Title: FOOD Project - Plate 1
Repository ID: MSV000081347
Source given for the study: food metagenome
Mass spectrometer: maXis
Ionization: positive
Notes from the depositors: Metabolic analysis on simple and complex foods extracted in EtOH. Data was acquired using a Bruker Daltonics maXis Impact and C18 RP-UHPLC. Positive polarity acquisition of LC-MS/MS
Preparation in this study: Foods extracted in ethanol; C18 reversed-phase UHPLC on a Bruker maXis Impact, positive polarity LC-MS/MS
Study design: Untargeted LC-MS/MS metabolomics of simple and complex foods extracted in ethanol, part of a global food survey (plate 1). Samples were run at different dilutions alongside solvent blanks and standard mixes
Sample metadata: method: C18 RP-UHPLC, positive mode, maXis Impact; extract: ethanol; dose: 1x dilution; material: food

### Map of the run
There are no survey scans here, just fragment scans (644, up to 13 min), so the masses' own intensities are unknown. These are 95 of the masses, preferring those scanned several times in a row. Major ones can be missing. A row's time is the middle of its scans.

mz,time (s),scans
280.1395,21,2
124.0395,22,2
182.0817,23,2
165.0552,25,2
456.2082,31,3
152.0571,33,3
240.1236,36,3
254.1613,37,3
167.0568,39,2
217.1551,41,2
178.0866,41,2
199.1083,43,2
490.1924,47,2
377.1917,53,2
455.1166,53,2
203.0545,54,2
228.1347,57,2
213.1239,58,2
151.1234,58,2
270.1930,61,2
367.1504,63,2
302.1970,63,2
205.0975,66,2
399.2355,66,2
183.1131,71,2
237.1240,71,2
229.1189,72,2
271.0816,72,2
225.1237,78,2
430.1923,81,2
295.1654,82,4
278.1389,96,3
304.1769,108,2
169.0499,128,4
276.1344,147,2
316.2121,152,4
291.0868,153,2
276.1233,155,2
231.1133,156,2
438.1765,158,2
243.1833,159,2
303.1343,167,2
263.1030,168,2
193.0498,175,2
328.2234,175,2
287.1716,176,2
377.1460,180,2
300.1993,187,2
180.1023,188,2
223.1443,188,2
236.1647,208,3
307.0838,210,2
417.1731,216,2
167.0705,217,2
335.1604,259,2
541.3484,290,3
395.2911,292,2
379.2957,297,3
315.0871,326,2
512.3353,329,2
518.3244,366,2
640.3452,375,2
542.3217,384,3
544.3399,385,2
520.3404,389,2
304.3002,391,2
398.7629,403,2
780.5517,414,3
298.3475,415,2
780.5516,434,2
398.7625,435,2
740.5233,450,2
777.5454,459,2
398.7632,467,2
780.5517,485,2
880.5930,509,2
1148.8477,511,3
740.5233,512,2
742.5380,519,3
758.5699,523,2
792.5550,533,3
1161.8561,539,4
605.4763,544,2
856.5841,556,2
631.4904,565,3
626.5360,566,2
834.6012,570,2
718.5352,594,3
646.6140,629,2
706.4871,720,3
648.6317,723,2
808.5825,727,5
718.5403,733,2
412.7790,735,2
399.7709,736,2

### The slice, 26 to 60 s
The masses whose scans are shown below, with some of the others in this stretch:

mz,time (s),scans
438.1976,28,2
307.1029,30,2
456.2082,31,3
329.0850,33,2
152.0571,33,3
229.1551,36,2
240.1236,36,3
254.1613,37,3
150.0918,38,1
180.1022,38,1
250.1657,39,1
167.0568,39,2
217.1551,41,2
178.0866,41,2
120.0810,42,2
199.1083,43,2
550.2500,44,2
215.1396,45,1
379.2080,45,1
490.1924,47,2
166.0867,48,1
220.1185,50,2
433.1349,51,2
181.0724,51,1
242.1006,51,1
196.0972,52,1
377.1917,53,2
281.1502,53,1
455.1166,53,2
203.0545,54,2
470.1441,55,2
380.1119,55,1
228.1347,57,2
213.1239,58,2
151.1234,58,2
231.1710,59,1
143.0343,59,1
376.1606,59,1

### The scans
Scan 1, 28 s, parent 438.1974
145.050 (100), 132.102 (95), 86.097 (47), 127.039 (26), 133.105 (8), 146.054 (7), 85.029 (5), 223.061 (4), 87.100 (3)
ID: The ion is C18H32NO11+.
Peak formulas, by exact mass: 85.029 = C4H5O2+; 86.097 = C5H12N+; 127.039 = C6H7O3+; 132.102 = C6H14NO2+; 145.050 = C6H9O4+

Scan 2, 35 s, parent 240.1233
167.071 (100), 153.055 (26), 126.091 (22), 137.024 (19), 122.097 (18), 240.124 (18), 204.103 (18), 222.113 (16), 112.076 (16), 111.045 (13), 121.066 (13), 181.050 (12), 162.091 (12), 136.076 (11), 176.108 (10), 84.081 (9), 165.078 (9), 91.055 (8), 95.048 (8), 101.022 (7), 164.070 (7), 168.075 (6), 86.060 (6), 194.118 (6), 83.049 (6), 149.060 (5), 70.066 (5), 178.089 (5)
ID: Likely formula C12H17NO4 ([M+H]+, ion C12H18NO4+).
Peak formulas, by exact mass: 70.066 = C4H8N+; 83.049 = C5H7O+; 84.081 = C5H10N+; 86.060 = C4H8NO+; 91.055 = C7H7+; 111.045 = C6H7O2+; 112.076 = C6H10NO+; 121.066 = C8H9O+; 122.097 = C8H12N+; 126.091 = C7H12NO+; 136.076 = C8H10NO+; 137.024 = C7H5O3+; 149.060 = C9H9O2+; 153.055 = C8H9O3+; 162.091 = C10H12NO+; 164.070 = C9H10NO2+; 167.071 = C9H11O3+; 176.108 = C11H14NO+; 181.050 = C9H9O4+; 194.118 = C11H16NO2+; 204.103 = C12H14NO2+; 222.113 = C12H16NO3+; 240.124 = C12H18NO4+ precursor

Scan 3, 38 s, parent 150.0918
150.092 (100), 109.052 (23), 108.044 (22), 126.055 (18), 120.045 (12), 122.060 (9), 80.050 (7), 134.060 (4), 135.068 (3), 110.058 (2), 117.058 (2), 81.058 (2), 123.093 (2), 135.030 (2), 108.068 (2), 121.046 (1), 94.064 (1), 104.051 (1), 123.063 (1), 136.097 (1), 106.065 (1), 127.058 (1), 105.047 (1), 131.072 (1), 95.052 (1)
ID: The ion is C9H12NO+.
Peak formulas, by exact mass: 80.050 = C5H6N+; 108.044 = C6H6NO+; 109.052 = C6H7NO+•; 117.058 = C8H7N+•; 120.045 = C7H6NO+; 122.060 = C7H8NO+; 134.060 = C8H8NO+; 135.068 = C8H9NO+•; 150.092 = C9H12NO+ precursor

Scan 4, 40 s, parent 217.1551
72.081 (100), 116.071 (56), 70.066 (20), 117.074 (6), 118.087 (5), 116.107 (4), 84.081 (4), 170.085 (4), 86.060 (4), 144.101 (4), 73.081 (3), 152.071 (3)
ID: Likely formula C10H20N2O3 ([M+H]+, ion C10H21N2O3+).
Possible structures for C10H20N2O3 [M+H]+ (probability): Valylvaline, CC(C)C(N)C(=O)NC(C(=O)O)C(C)C: 16%; other: 84%
Peak formulas, by exact mass: 70.066 = C4H8N+; 72.081 = C4H10N+; 116.071 = C5H10NO2+; 116.107 = C6H14NO+; 118.087 = C5H12NO2+

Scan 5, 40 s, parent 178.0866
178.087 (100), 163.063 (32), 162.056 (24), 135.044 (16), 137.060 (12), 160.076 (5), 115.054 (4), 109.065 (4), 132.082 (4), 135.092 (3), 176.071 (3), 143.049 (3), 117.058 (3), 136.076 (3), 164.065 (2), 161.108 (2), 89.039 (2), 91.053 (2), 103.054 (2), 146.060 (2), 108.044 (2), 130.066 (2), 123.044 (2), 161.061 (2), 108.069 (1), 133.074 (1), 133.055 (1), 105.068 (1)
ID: The ion is C10H12NO2+.
Peak formulas, by exact mass: 89.039 = C7H5+; 91.053 = C7H7+; 103.054 = C8H7+; 108.044 = C6H6NO+; 109.065 = C7H9O+; 115.054 = C9H7+; 123.044 = C7H7O2+; 130.066 = C9H8N+; 132.082 = C9H10N+; 135.044 = C8H7O2+; 136.076 = C8H10NO+; 137.060 = C8H9O2+; 143.049 = C10H7O+; 146.060 = C9H8NO+; 160.076 = C10H10NO+; 162.056 = C9H8NO2+; 163.063 = C9H9NO2+•; 178.087 = C10H12NO2+ precursor

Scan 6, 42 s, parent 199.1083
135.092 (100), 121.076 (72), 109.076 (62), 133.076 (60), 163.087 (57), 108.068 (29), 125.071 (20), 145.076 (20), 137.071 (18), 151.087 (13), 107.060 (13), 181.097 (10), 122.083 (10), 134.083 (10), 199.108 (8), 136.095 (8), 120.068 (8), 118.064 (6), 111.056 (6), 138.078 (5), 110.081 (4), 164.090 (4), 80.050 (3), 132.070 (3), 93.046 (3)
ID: Likely formula C9H14N2O3 ([M+H]+, ion C9H15N2O3+).
Possible structures for C9H14N2O3 [M+H]+ (probability): 2-Methyl-3-(2',3',4'-trihydroxybutyl)pyrazine, Cc1nccnc1CC(O)C(O)CO: 36%; 4-(6-methylpyrazin-2-yl)butane-1,2,3-triol, Cc1cncc(CC(O)C(O)CO)n1: 17%; other: 47%
Peak formulas, by exact mass: 107.060 = C6H7N2+; 108.068 = C6H8N2+•; 109.076 = C6H9N2+; 111.056 = C5H7N2O+; 121.076 = C7H9N2+; 125.071 = C6H9N2O+; 133.076 = C8H9N2+; 135.092 = C8H11N2+; 137.071 = C7H9N2O+; 145.076 = C9H9N2+; 151.087 = C8H11N2O+; 163.087 = C9H11N2O+; 181.097 = C9H13N2O2+; 199.108 = C9H15N2O3+ precursor

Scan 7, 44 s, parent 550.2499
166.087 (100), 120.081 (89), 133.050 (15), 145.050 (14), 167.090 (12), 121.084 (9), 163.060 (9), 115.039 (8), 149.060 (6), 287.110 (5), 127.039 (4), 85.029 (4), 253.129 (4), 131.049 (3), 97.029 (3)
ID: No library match. No confident formula. By mass alone: 120.081 C8H10N+, 115.039 C5H7O3+. Possible markers: 120.081 (phenylalanine immonium).

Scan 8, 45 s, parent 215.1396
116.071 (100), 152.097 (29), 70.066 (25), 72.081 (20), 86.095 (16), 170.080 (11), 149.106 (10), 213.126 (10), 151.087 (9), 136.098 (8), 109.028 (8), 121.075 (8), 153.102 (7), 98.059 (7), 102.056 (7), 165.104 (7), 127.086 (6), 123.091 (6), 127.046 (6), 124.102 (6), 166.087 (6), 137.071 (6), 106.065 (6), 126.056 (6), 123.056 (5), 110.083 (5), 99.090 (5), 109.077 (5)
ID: Likely formula C10H18N2O3 ([M+H]+, ion C10H19N2O3+).
Possible structures for C10H18N2O3 [M+H]+ (probability): Valylproline, CC(C)C(N)C(=O)N1CCCC1C(=O)O: 27%; other: 73%
Peak formulas, by exact mass: 70.066 = C4H8N+; 72.081 = C4H10N+; 98.059 = C5H8NO+; 106.065 = C7H8N+; 109.028 = C6H5O2+; 116.071 = C5H10NO2+; 121.075 = C7H9N2+; 123.091 = C7H11N2+; 127.086 = C6H11N2O+; 137.071 = C7H9N2O+; 151.087 = C8H11N2O+; 166.087 = C9H12NO2+; 170.080 = C8H12NO3+

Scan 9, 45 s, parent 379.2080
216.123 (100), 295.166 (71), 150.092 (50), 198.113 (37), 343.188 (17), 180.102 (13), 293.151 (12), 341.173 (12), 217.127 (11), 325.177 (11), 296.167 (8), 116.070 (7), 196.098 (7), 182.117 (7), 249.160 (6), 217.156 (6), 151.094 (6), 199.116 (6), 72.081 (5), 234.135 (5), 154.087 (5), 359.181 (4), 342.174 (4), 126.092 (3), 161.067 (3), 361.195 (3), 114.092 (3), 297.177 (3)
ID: Likely formula C16H30N2O8 ([M+H]+, ion C16H31N2O8+).
Possible structures for C16H30N2O8 [M+H]+ (probability): CC(C)C(NC(=O)C(NCC(=O)C(O)C(O)C(O)CO)C(C)C)C(=O)O (in silico): 10%; CC(C)C(NC(=O)C(NCC1(O)OCC(O)C(O)C1O)C(C)C)C(=O)O (in silico): 4%; other: 86%
Peak formulas, by exact mass: 72.081 = C4H10N+; 116.070 = C5H10NO2+; 150.092 = C9H12NO+; 154.087 = C8H12NO2+; 180.102 = C10H14NO2+; 182.117 = C10H16NO2+; 196.098 = C10H14NO3+; 198.113 = C10H16NO3+; 216.123 = C10H18NO4+; 234.135 = C10H20NO5+; 249.160 = C14H21N2O2+; 293.151 = C15H21N2O4+; 295.166 = C15H23N2O4+; 325.177 = C16H25N2O5+; 343.188 = C16H27N2O6+

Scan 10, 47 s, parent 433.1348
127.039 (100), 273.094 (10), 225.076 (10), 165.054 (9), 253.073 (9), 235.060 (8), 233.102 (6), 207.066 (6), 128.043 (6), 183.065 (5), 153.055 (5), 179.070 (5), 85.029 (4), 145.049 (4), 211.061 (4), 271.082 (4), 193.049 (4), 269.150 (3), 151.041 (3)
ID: The ion is C18H25O12+.
Peak formulas, by exact mass: 85.029 = C4H5O2+; 127.039 = C6H7O3+; 153.055 = C8H9O3+; 165.054 = C9H9O3+; 179.070 = C10H11O3+; 183.065 = C9H11O4+; 207.066 = C11H11O4+; 225.076 = C11H13O5+; 233.102 = C10H17O6+; 235.060 = C12H11O5+

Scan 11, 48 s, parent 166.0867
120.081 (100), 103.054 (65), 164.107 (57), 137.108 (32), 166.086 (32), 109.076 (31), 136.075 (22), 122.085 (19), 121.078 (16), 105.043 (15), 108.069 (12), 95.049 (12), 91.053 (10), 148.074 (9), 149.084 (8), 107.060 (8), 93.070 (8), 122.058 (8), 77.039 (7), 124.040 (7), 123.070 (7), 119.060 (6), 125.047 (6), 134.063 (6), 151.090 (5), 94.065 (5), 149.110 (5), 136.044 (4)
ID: [M+H]+ of C9H11NO2; best candidate, uncertain: Phenylalanine, NC(Cc1ccccc1)C(=O)O.
Possible structures for C9H11NO2 [M+H]+ (probability): Phenylalanine, NC(Cc1ccccc1)C(=O)O: 58%; other: 42%
Peak formulas, by exact mass: 77.039 = C6H5+; 91.053 = C7H7+; 93.070 = C7H9+; 94.065 = C6H8N+; 95.049 = C6H7O+; 103.054 = C8H7+; 120.081 = C8H10N+; 124.040 = C6H6NO2+; 136.075 = C8H10NO+; 166.086 = C9H12NO2+ precursor

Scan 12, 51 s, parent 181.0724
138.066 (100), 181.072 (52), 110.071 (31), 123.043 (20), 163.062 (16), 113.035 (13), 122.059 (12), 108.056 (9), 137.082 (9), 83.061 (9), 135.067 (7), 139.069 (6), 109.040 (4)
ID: [M+H]+, C7H8N4O2, Cn1cnc2c1c(=O)[nH]c(=O)n2C, Theobromine [level 2].
Peak formulas, by exact mass: 83.061 = C4H7N2+; 108.056 = C5H6N3+; 109.040 = C5H5N2O+; 110.071 = C5H8N3+; 113.035 = C4H5N2O2+; 122.059 = C5H6N4+•; 123.043 = C5H5N3O+•; 135.067 = C6H7N4+; 137.082 = C6H9N4+; 138.066 = C6H8N3O+; 163.062 = C7H7N4O+; 181.072 = C7H9N4O2+ precursor

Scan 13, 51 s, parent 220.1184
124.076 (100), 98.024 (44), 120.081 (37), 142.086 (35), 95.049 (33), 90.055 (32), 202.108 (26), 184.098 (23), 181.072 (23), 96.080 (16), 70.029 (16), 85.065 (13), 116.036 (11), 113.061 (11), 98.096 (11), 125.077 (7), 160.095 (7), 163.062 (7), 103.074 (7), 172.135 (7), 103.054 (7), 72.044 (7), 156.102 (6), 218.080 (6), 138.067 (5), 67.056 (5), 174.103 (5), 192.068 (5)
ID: pantothenic acid, CC(C)(CO)C(O)C(=O)NCCC(=O)O; C9H17NO5, [M+H]+. No standard was run.
Possible structures for C9H17NO5 [M+H]+ (probability): pantothenic acid, CC(C)(CO)C(O)C(=O)NCCC(=O)O: 92%; other: 8%
Peak formulas, by exact mass: 70.029 = C3H4NO+; 72.044 = C3H6NO+; 85.065 = C5H9O+; 90.055 = C3H8NO2+; 95.049 = C6H7O+; 96.080 = C6H10N+; 98.024 = C4H4NO2+; 98.096 = C6H12N+; 103.054 = C8H7+; 120.081 = C8H10N+; 124.076 = C7H10NO+; 142.086 = C7H12NO2+; 156.102 = C8H14NO2+; 202.108 = C9H16NO4+

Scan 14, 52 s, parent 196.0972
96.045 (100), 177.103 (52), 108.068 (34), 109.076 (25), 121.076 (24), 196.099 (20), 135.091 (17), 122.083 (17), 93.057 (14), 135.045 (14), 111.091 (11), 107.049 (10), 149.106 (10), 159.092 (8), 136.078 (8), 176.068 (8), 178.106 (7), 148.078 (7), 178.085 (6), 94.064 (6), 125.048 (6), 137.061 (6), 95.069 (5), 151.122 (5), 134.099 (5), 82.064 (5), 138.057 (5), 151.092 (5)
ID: Likely formula C10H13NO3 ([M+H]+, ion C10H14NO3+).

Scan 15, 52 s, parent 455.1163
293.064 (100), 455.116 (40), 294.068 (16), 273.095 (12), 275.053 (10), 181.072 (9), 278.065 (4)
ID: Likely formula C18H24O12 ([M+Na]+, ion C18H24NaO12+).
Possible structures for C18H24O12 [M+Na]+ (probability): Griselinoside, COC(=O)C1=COC(OC2OC(CO)C(O)C(O)C2O)C2C(C(=O)OC)CC(=O)C12: 29%; Asperulosidic acid, CC(=O)OCC1=CC(O)C2C(C(=O)O)=COC(OC3OC(CO)C(O)C(O)C3O)C12: 10%; other: 61%
Peak formulas, by exact mass: 273.095 = C10H18NaO7+; 275.053 = C12H12NaO6+; 293.064 = C12H14NaO7+; 455.116 = C18H24NaO12+ precursor

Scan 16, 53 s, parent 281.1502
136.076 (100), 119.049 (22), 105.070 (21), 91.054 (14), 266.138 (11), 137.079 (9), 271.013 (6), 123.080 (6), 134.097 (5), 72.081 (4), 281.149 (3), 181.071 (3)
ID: [M+H]+ of C14H20N2O4. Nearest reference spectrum Tyrosyl-Valine, CC(C)C(NC(=O)C(N)Cc1ccc(O)cc1)C(=O)O; the fit is partial, so an isomer is as likely.
Peak formulas, by exact mass: 72.081 = C4H10N+; 91.054 = C7H7+; 119.049 = C8H7O+; 123.080 = C8H11O+; 136.076 = C8H10NO+; 281.149 = C14H21N2O4+ precursor

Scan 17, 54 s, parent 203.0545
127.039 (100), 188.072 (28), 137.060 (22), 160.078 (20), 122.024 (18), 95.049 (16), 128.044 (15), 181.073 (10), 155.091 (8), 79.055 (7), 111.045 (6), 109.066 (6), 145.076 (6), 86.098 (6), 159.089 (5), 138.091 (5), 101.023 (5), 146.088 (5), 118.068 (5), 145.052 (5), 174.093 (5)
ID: Elutes with scan 12, and together they fit one molecule, C7H8N4O2, as [M+H]+ there and [M+Na]+ here. Going by this scan only: Tentative composition C8H11O6+. A better scan would help confirm this.
Possible structures for C8H10O6 [M+H]+ (probability): Ethyl aconitate, CCOC(=O)C=C(CC(=O)O)C(=O)O: 19%; 3-ethoxycarbonylpent-2-enedioic acid, CCOC(=O)C(=CC(=O)O)CC(=O)O: 12%; 2-(3-ethoxy-3-oxopropylidene)propanedioic acid, CCOC(=O)CC=C(C(=O)O)C(=O)O: 3%; other: 66%
Peak formulas, by exact mass: 79.055 = C6H7+; 95.049 = C6H7O+; 101.023 = C4H5O3+; 111.045 = C6H7O2+; 127.039 = C6H7O3+

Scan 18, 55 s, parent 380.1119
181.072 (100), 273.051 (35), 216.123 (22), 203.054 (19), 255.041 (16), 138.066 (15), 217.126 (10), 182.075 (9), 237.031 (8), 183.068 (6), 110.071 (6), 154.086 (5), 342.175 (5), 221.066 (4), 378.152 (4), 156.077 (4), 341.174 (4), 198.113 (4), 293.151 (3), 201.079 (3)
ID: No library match. No confident formula. By mass alone: 138.066 C6H8N3O+, 110.071 C5H8N3+.

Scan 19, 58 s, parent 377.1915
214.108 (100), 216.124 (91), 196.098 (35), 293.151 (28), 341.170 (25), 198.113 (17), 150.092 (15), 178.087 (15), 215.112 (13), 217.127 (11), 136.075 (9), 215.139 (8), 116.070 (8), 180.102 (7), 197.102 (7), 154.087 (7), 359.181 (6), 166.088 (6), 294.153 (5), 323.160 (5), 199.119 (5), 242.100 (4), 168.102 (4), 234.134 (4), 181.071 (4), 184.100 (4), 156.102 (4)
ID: Likely formula C16H28N2O8 ([M+H]+, ion C16H29N2O8+).
Peak formulas, by exact mass: 116.070 = C5H10NO2+; 136.075 = C8H10NO+; 150.092 = C9H12NO+; 154.087 = C8H12NO2+; 168.102 = C9H14NO2+; 178.087 = C10H12NO2+; 180.102 = C10H14NO2+; 196.098 = C10H14NO3+; 198.113 = C10H16NO3+; 214.108 = C10H16NO4+; 215.139 = C10H19N2O3+; 216.124 = C10H18NO4+; 293.151 = C15H21N2O4+; 323.160 = C16H23N2O5+; 341.170 = C16H25N2O6+; 359.181 = C16H27N2O7+

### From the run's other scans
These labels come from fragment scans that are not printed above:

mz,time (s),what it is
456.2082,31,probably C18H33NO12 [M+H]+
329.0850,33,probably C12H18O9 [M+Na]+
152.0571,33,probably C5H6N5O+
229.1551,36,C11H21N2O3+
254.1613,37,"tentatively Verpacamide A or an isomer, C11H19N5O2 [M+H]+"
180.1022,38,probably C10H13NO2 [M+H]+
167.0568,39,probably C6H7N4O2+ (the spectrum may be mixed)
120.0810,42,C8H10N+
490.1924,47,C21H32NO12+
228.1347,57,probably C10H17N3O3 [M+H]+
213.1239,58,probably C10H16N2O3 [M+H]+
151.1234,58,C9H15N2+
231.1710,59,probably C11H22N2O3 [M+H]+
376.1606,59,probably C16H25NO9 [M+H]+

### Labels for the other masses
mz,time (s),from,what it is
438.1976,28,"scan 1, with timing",probably [M+H-H2O]+ of the molecule that gives 456.2082 (C18H33NO12)
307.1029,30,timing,probably [M+H]+ of the molecule that gives 329.0850 (C12H18O9)
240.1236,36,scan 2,probably C12H17NO4 [M+H]+
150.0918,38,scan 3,C9H12NO+
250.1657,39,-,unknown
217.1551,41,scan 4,probably C10H20N2O3 [M+H]+
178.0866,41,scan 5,C10H12NO2+
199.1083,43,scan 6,probably C9H14N2O3 [M+H]+
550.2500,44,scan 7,unknown
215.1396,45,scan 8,probably C10H18N2O3 [M+H]+
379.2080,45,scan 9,probably C16H30N2O8 [M+H]+
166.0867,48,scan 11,"tentatively Phenylalanine, C9H11NO2 [M+H]+"
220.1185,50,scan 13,"pantothenic acid, C9H17NO5 [M+H]+"
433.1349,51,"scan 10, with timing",probably [M+H]+ of the molecule that gives 455.1166 (C18H24O12)
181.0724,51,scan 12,"putatively Theobromine, C7H8N4O2 [M+H]+"
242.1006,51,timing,probably [M+Na]+ of the molecule that gives 220.1185 (pantothenic acid)
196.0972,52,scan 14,probably C10H13NO3 [M+H]+
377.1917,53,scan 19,probably C16H28N2O8 [M+H]+
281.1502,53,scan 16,"tentatively Tyrosyl-Valine or an isomer, C14H20N2O4 [M+H]+"
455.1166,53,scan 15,probably C18H24O12 [M+Na]+
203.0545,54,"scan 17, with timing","tentatively C8H11O6+, though it may just be [M+Na]+ of the molecule that gives 181.0724 (putatively Theobromine)"
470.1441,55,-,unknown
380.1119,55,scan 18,unknown
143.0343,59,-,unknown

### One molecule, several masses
- At 31 s, 2 masses probably come from one molecule, C18H33NO12: 456.2082 [M+H]+ and 438.1976 [M+H-H2O]+.
- At 33 s, 2 masses probably come from one molecule, C12H18O9: 329.0850 [M+Na]+ and 307.1029 [M+H]+.
- At 50 s, 2 masses probably come from one molecule, pantothenic acid (C9H17NO5): 220.1185 [M+H]+ and 242.1006 [M+Na]+.
- At 53 s, 2 masses probably come from one molecule, C18H24O12: 455.1166 [M+Na]+ and 433.1349 [M+H]+.